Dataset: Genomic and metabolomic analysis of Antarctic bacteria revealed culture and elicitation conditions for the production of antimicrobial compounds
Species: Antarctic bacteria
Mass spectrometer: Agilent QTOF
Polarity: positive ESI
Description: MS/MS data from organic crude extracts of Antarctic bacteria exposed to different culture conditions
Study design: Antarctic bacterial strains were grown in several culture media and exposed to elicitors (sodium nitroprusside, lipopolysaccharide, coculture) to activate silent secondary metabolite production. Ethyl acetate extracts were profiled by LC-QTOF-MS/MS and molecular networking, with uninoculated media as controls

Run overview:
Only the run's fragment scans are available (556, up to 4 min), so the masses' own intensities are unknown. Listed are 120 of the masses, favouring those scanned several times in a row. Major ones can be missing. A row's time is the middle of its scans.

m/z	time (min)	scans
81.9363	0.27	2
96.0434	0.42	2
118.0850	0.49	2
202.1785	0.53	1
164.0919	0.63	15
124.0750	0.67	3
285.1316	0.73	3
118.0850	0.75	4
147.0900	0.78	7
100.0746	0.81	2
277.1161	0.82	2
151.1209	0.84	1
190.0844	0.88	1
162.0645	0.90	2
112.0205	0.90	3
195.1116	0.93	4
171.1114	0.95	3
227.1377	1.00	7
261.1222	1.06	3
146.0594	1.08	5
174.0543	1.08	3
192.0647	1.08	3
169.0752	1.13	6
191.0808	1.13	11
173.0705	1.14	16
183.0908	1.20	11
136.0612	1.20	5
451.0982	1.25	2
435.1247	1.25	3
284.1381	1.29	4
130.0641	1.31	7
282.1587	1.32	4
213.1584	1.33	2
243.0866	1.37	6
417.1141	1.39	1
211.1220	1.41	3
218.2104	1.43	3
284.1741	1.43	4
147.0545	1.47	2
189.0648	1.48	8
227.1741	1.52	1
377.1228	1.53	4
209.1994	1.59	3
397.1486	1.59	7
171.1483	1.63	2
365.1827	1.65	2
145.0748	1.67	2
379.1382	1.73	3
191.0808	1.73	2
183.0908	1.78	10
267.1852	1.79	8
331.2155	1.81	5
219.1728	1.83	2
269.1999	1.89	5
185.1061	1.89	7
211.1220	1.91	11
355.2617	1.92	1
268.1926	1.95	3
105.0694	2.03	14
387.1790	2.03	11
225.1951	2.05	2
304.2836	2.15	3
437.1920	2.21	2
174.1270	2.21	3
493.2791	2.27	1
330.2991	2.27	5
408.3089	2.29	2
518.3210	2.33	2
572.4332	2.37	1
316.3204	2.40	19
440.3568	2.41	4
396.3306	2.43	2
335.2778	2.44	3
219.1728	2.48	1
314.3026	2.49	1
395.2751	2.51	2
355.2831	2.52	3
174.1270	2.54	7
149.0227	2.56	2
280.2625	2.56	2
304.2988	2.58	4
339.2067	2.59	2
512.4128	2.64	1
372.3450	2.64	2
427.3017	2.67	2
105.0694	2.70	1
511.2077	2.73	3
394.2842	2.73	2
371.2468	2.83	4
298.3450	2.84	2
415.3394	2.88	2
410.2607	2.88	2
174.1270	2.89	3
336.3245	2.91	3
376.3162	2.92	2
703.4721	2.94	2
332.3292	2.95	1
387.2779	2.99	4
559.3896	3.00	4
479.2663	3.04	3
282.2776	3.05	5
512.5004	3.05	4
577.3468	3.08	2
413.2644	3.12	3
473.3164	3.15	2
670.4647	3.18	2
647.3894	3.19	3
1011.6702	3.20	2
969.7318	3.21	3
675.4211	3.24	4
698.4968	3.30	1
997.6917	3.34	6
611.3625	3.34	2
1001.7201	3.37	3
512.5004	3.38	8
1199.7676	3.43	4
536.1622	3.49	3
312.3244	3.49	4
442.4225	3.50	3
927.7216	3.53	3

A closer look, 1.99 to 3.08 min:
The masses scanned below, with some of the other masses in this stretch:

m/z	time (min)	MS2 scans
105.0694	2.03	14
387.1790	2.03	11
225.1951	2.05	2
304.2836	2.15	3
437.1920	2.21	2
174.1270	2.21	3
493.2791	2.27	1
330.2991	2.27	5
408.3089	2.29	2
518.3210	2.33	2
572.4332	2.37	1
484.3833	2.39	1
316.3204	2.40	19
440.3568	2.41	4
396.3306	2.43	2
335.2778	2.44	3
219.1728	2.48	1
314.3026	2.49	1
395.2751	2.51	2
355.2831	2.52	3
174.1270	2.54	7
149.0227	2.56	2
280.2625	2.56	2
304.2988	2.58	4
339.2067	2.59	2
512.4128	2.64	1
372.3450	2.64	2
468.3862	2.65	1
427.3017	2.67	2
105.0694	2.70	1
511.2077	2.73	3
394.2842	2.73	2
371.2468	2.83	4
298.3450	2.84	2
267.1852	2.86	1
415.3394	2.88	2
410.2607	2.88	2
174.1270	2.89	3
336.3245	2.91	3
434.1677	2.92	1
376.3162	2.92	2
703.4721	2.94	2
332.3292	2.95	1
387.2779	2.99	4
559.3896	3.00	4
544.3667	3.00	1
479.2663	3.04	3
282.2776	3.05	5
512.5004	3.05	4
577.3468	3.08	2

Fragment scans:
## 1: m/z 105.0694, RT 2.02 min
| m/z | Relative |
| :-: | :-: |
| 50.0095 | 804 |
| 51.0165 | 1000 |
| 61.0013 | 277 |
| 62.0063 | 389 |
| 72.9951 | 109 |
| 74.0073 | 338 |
Composition C8H9+; not identified further. Some main peaks are unassigned, so the spectrum may be mixed.

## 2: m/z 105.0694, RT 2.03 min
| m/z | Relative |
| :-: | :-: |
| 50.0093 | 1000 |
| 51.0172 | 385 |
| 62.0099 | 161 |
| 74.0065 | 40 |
Composition C8H9+; not identified further. Some main peaks are unassigned, so the spectrum may be mixed.

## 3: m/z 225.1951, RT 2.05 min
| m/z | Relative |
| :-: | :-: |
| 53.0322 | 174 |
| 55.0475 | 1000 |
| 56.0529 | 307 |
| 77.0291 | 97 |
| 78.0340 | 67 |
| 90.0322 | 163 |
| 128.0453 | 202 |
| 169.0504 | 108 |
Composition C13H25N2O+; not identified further. A better scan would help confirm this. Some main peaks are unassigned, so the spectrum may be mixed.

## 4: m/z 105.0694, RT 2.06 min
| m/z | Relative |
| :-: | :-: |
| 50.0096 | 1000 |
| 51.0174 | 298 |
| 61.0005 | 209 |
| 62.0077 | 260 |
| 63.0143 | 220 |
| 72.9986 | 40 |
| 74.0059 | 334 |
Composition C8H9+; not identified further. Some main peaks are unassigned, so the spectrum may be mixed.

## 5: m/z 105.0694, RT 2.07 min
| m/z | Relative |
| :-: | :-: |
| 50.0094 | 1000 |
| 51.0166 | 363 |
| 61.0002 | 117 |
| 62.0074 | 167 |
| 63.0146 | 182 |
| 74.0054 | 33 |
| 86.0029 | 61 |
Composition C8H9+; not identified further. Some main peaks are unassigned, so the spectrum may be mixed.

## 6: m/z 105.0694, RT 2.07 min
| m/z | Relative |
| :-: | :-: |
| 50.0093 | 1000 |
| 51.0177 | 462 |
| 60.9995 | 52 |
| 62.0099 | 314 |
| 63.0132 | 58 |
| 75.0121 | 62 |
Composition C8H9+; not identified further. Some main peaks are unassigned, so the spectrum may be mixed.

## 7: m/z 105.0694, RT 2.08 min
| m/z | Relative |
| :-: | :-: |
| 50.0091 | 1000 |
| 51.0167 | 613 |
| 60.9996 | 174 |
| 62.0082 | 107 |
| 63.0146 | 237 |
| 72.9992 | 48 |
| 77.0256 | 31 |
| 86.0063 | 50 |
Composition C8H9+; not identified further. Some main peaks are unassigned, so the spectrum may be mixed.

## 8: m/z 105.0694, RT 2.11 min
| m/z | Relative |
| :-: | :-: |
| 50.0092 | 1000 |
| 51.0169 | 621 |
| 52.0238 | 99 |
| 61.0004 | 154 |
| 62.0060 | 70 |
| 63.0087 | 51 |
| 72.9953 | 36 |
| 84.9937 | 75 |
Composition C8H9+; not identified further. Some main peaks are unassigned, so the spectrum may be mixed.

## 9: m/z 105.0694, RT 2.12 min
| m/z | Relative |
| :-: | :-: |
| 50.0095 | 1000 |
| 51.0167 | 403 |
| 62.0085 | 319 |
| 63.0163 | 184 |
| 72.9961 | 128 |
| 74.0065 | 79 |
Composition C8H9+; not identified further. Some main peaks are unassigned, so the spectrum may be mixed.

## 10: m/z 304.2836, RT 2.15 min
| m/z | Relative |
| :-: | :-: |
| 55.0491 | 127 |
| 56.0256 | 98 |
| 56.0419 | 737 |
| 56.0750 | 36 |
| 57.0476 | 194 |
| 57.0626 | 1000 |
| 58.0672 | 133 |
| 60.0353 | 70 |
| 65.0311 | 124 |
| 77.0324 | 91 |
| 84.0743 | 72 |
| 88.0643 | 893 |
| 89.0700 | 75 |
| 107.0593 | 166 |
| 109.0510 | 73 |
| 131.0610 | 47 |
Tentative composition C17H38NO3+. Another ion of the same compound would help confirm this. Some main peaks are unassigned, so the spectrum may be mixed.

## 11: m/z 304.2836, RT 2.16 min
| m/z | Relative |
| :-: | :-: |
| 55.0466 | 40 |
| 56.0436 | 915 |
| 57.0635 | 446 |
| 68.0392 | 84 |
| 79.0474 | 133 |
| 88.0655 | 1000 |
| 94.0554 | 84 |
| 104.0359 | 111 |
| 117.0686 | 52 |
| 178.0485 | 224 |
Tentative composition C17H38NO3+. Another ion of the same compound would help confirm this. Some main peaks are unassigned, so the spectrum may be mixed.

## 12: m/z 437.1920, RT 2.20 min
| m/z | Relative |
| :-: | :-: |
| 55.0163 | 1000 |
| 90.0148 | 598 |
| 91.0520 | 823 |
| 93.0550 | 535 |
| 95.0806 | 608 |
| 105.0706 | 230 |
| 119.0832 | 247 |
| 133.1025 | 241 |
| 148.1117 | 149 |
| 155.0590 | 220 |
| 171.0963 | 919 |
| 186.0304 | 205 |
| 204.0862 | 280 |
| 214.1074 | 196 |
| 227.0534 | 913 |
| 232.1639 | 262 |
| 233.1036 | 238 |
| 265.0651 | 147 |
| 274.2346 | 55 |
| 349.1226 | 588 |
Tentative composition C24H30NaO6+. A better scan would help confirm this.
Chance of each structure for C24H30O6 [M+Na]+:
Eplerenone, COC(=O)C1CC2=CC(=O)CCC2(C)C23OC2CC2(C)C(CCC24CCC(=O)O4)C13: 24%
not listed: 76%
Peaks:
93.0550 = C3H9O3+
105.0706 = C8H9+
233.1036 = C10H17O6+
265.0651 = C11H14NaO6+

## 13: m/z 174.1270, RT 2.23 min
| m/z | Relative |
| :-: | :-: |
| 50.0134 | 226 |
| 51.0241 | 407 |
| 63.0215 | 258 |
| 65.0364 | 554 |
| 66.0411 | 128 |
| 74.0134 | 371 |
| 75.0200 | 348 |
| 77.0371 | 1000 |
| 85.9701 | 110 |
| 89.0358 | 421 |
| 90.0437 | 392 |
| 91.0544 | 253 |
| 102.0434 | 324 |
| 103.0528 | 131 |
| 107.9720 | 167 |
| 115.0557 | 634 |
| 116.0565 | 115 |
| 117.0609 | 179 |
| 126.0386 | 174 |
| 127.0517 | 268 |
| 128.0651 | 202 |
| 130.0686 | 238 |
Composition C12H16N+; not identified further. A better scan would help confirm this. Some main peaks are unassigned, so the spectrum may be mixed.

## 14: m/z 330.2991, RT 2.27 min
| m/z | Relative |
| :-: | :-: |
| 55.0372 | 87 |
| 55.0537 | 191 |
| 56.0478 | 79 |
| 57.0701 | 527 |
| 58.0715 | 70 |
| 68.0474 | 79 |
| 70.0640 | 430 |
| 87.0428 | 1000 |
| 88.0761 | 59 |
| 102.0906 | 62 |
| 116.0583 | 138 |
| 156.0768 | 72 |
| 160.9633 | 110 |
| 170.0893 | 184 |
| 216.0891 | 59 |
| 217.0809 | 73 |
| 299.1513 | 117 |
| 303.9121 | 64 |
Ion C19H40NO3+, likely [M+H]+ of C19H39NO3; structure open.
Peaks:
55.0537 = C4H7+
56.0478 = C3H6N+
57.0701 = C4H9+
70.0640 = C4H8N+
87.0428 = C4H7O2+
88.0761 = C4H10NO+
102.0906 = C5H12NO+

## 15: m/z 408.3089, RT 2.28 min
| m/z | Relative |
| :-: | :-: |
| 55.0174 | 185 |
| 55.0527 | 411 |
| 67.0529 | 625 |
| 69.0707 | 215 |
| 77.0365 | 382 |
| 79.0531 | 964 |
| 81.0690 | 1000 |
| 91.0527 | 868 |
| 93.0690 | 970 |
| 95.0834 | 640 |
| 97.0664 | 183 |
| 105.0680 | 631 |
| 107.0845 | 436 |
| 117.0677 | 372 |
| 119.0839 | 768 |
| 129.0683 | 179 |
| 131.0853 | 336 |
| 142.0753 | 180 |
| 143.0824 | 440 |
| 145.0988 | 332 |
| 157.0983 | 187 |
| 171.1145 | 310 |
Composition C24H42NO4+; not identified further.
Peaks:
55.0174 = C3H3O+
55.0527 = C4H7+
67.0529 = C5H7+
69.0707 = C5H9+
79.0531 = C6H7+
81.0690 = C6H9+
91.0527 = C7H7+
93.0690 = C7H9+
105.0680 = C8H9+
107.0845 = C8H11+
119.0839 = C9H11+
129.0683 = C10H9+
131.0853 = C10H11+
171.1145 = C13H15+

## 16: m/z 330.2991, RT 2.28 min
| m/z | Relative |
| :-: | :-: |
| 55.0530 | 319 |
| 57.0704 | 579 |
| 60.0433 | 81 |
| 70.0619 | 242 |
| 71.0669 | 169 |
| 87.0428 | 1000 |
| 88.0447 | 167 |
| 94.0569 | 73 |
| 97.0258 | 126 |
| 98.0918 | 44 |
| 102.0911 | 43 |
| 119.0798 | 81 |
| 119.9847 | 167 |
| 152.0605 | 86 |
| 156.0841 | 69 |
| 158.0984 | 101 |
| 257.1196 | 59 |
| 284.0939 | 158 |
Tentative composition C19H40NO3+.
Chance of each structure for C19H36O3 [M+NH4]+:
7-octoxyheptyl 2-methylprop-2-enoate, C=C(C)C(=O)OCCCCCCCOCCCCCCCC: 4%
12-propoxydodecyl 2-methylprop-2-enoate, C=C(C)C(=O)OCCCCCCCCCCCCOCCC: 3%
6-nonoxyhexyl 2-methylprop-2-enoate, C=C(C)C(=O)OCCCCCCOCCCCCCCCC: 3%
not listed: 90%
Peaks:
55.0530 = C4H7+
57.0704 = C4H9+
87.0428 = C4H7O2+

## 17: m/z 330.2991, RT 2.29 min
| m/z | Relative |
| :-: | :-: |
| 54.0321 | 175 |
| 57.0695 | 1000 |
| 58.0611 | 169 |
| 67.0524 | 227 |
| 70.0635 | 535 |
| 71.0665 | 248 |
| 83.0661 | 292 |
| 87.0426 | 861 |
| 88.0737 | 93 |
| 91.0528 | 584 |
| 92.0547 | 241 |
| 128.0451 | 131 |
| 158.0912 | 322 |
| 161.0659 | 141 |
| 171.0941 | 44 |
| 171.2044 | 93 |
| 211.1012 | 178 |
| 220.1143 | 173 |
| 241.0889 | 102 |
Tentative composition C19H40NO3+.
Peaks:
54.0321 = C3H4N+
57.0695 = C4H9+
67.0524 = C5H7+
70.0635 = C4H8N+
87.0426 = C4H7O2+
91.0528 = C7H7+

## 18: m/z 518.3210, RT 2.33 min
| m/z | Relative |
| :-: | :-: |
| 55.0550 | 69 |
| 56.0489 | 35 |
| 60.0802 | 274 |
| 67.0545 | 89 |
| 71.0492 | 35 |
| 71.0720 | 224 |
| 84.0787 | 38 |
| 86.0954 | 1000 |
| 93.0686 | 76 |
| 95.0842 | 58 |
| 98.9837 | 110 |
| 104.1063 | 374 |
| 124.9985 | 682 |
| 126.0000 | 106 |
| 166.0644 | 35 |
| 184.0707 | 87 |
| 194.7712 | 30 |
Composition C26H49NO7P+; not identified further. Class: Glycerophospholipids.
Peaks:
55.0550 = C4H7+
60.0802 = C3H10N+
67.0545 = C5H7+
86.0954 = C5H12N+
93.0686 = C7H9+
95.0842 = C7H11+
98.9837 = H4O4P+
104.1063 = C5H14NO+
124.9985 = C2H6O4P+

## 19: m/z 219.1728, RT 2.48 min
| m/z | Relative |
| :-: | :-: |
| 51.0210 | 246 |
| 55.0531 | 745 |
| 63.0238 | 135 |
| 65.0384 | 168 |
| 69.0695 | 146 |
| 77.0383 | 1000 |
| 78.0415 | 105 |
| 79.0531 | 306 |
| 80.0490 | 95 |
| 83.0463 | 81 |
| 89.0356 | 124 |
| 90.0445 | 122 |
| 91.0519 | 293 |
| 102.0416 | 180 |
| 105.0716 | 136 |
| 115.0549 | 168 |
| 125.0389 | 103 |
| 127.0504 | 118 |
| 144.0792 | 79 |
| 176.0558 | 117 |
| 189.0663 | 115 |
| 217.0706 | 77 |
Composition C15H23O+; not identified further.
Peaks:
55.0531 = C4H7+
63.0238 = C5H3+
65.0384 = C5H5+
69.0695 = C5H9+
77.0383 = C6H5+
79.0531 = C6H7+
115.0549 = C9H7+

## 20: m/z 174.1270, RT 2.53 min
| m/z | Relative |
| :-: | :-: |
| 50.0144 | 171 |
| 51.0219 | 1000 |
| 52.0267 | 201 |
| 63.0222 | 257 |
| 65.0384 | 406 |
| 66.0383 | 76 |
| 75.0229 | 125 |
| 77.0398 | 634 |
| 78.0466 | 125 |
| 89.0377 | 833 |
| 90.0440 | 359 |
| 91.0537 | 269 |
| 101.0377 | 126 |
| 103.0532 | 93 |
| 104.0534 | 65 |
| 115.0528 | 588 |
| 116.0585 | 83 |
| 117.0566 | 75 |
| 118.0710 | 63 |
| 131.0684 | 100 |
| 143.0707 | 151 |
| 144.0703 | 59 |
Composition C12H16N+; not identified further.
Peaks:
51.0219 = C4H3+
63.0222 = C5H3+
65.0384 = C5H5+
77.0398 = C6H5+
89.0377 = C7H5+
91.0537 = C7H7+
101.0377 = C8H5+
103.0532 = C8H7+
115.0528 = C9H7+

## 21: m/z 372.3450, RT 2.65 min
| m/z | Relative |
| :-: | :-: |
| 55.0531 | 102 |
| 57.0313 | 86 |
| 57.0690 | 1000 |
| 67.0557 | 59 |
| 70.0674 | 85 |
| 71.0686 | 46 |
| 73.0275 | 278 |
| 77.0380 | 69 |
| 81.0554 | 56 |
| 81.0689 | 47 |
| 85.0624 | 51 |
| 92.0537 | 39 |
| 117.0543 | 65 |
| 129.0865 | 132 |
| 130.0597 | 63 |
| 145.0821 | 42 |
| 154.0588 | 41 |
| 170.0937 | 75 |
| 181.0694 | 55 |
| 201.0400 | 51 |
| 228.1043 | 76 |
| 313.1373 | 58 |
Composition C22H46NO3+; not identified further. Class: Fatty Acyls.
Peaks:
55.0531 = C4H7+
57.0690 = C4H9+
67.0557 = C5H7+
73.0275 = C3H5O2+
77.0380 = C6H5+
81.0689 = C6H9+
117.0543 = C5H9O3+

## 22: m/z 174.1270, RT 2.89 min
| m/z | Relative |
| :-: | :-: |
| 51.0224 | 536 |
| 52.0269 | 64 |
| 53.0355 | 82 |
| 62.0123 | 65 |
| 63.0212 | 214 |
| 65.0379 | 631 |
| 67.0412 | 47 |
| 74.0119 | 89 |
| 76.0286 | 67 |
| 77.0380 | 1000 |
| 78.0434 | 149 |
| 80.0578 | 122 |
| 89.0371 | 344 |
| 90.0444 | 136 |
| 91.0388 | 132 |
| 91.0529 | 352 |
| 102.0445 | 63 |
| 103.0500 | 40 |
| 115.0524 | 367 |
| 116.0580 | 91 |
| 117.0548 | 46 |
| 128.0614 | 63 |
Composition C12H16N+; not identified further.
Peaks:
51.0224 = C4H3+
63.0212 = C5H3+
65.0379 = C5H5+
77.0380 = C6H5+
89.0371 = C7H5+
91.0529 = C7H7+
115.0524 = C9H7+

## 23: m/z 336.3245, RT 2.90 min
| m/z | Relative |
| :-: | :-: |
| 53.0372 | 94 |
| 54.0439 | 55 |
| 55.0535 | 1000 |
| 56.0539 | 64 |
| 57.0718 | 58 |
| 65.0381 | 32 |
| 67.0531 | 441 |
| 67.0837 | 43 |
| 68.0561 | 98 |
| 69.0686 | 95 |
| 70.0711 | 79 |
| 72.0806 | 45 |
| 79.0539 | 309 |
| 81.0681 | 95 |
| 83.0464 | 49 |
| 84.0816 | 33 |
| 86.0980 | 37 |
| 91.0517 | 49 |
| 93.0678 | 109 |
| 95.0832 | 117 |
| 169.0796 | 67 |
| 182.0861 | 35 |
Composition C22H42NO+; not identified further.
Peaks:
53.0372 = C4H5+
55.0535 = C4H7+
67.0531 = C5H7+
69.0686 = C5H9+
72.0806 = C4H10N+
79.0539 = C6H7+
81.0681 = C6H9+

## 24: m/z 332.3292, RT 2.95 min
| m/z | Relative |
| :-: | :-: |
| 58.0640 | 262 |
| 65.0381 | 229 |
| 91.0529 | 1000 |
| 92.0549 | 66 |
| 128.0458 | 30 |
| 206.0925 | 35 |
Benzyl-dimethyl-tetradecylammonium, CCCCCCCCCCCCCC[N+](C)(C)Cc1ccccc1 or a close isomer (C23H42N, [M]+). Class: Benzene and substituted derivatives.
Peaks:
58.0640 = C3H8N+
65.0381 = C5H5+
91.0529 = C7H7+

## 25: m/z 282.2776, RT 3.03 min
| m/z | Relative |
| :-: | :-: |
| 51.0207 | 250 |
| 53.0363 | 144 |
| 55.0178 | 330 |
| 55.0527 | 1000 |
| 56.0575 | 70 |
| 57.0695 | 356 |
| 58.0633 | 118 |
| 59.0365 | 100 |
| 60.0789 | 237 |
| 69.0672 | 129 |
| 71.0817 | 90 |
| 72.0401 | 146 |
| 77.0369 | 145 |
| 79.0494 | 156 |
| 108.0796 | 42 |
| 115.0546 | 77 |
Ion C18H36NO+, likely [M+H]+ of C18H35NO; structure open. Class: Fatty Acyls.
Peaks:
55.0178 = C3H3O+
55.0527 = C4H7+
57.0695 = C4H9+
60.0789 = C3H10N+
77.0369 = C6H5+
108.0796 = C7H10N+

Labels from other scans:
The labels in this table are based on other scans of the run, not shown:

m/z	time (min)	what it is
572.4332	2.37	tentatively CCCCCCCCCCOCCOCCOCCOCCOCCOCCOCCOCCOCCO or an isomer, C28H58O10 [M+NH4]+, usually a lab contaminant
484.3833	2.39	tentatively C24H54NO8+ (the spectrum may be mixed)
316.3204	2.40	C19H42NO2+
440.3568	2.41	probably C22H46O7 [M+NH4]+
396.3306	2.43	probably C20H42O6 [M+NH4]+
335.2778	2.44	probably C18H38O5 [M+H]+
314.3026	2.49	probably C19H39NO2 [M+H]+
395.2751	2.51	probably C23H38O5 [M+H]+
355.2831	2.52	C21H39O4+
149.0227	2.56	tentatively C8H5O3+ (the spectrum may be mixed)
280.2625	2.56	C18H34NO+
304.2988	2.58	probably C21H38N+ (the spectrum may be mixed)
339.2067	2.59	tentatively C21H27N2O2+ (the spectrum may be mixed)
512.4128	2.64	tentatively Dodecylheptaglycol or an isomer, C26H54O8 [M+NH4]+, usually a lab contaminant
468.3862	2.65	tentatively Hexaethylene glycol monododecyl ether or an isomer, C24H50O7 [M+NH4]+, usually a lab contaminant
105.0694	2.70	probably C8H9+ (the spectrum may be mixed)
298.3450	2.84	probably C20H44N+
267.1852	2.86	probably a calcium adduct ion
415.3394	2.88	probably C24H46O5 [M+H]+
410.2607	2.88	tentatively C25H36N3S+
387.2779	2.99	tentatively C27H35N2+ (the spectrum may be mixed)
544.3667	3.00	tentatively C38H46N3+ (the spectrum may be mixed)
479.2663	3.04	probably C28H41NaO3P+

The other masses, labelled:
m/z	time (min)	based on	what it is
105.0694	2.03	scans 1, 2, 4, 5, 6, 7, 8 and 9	probably C8H9+ (the spectrum may be mixed)
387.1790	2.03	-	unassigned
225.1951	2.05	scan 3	probably C13H25N2O+ (the spectrum may be mixed)
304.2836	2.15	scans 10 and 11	tentatively C17H38NO3+ (the spectrum may be mixed)
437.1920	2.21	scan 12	tentatively C24H30NaO6+
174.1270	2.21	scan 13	probably C12H16N+ (the spectrum may be mixed)
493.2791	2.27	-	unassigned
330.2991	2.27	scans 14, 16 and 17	probably C19H39NO3 [M+H]+
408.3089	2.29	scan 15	C24H42NO4+
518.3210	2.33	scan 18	C26H49NO7P+
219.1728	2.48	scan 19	C15H23O+
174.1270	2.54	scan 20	C12H16N+
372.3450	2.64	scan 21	C22H46NO3+
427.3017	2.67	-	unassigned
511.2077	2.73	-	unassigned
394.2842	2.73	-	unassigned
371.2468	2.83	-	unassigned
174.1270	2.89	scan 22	C12H16N+
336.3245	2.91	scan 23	C22H42NO+
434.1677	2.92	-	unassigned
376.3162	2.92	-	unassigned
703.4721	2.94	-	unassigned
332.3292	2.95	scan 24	Benzyl-dimethyl-tetradecylammonium or an isomer, C23H42N [M]+, usually a lab contaminant
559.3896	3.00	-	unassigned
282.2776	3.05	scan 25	probably C18H35NO [M+H]+
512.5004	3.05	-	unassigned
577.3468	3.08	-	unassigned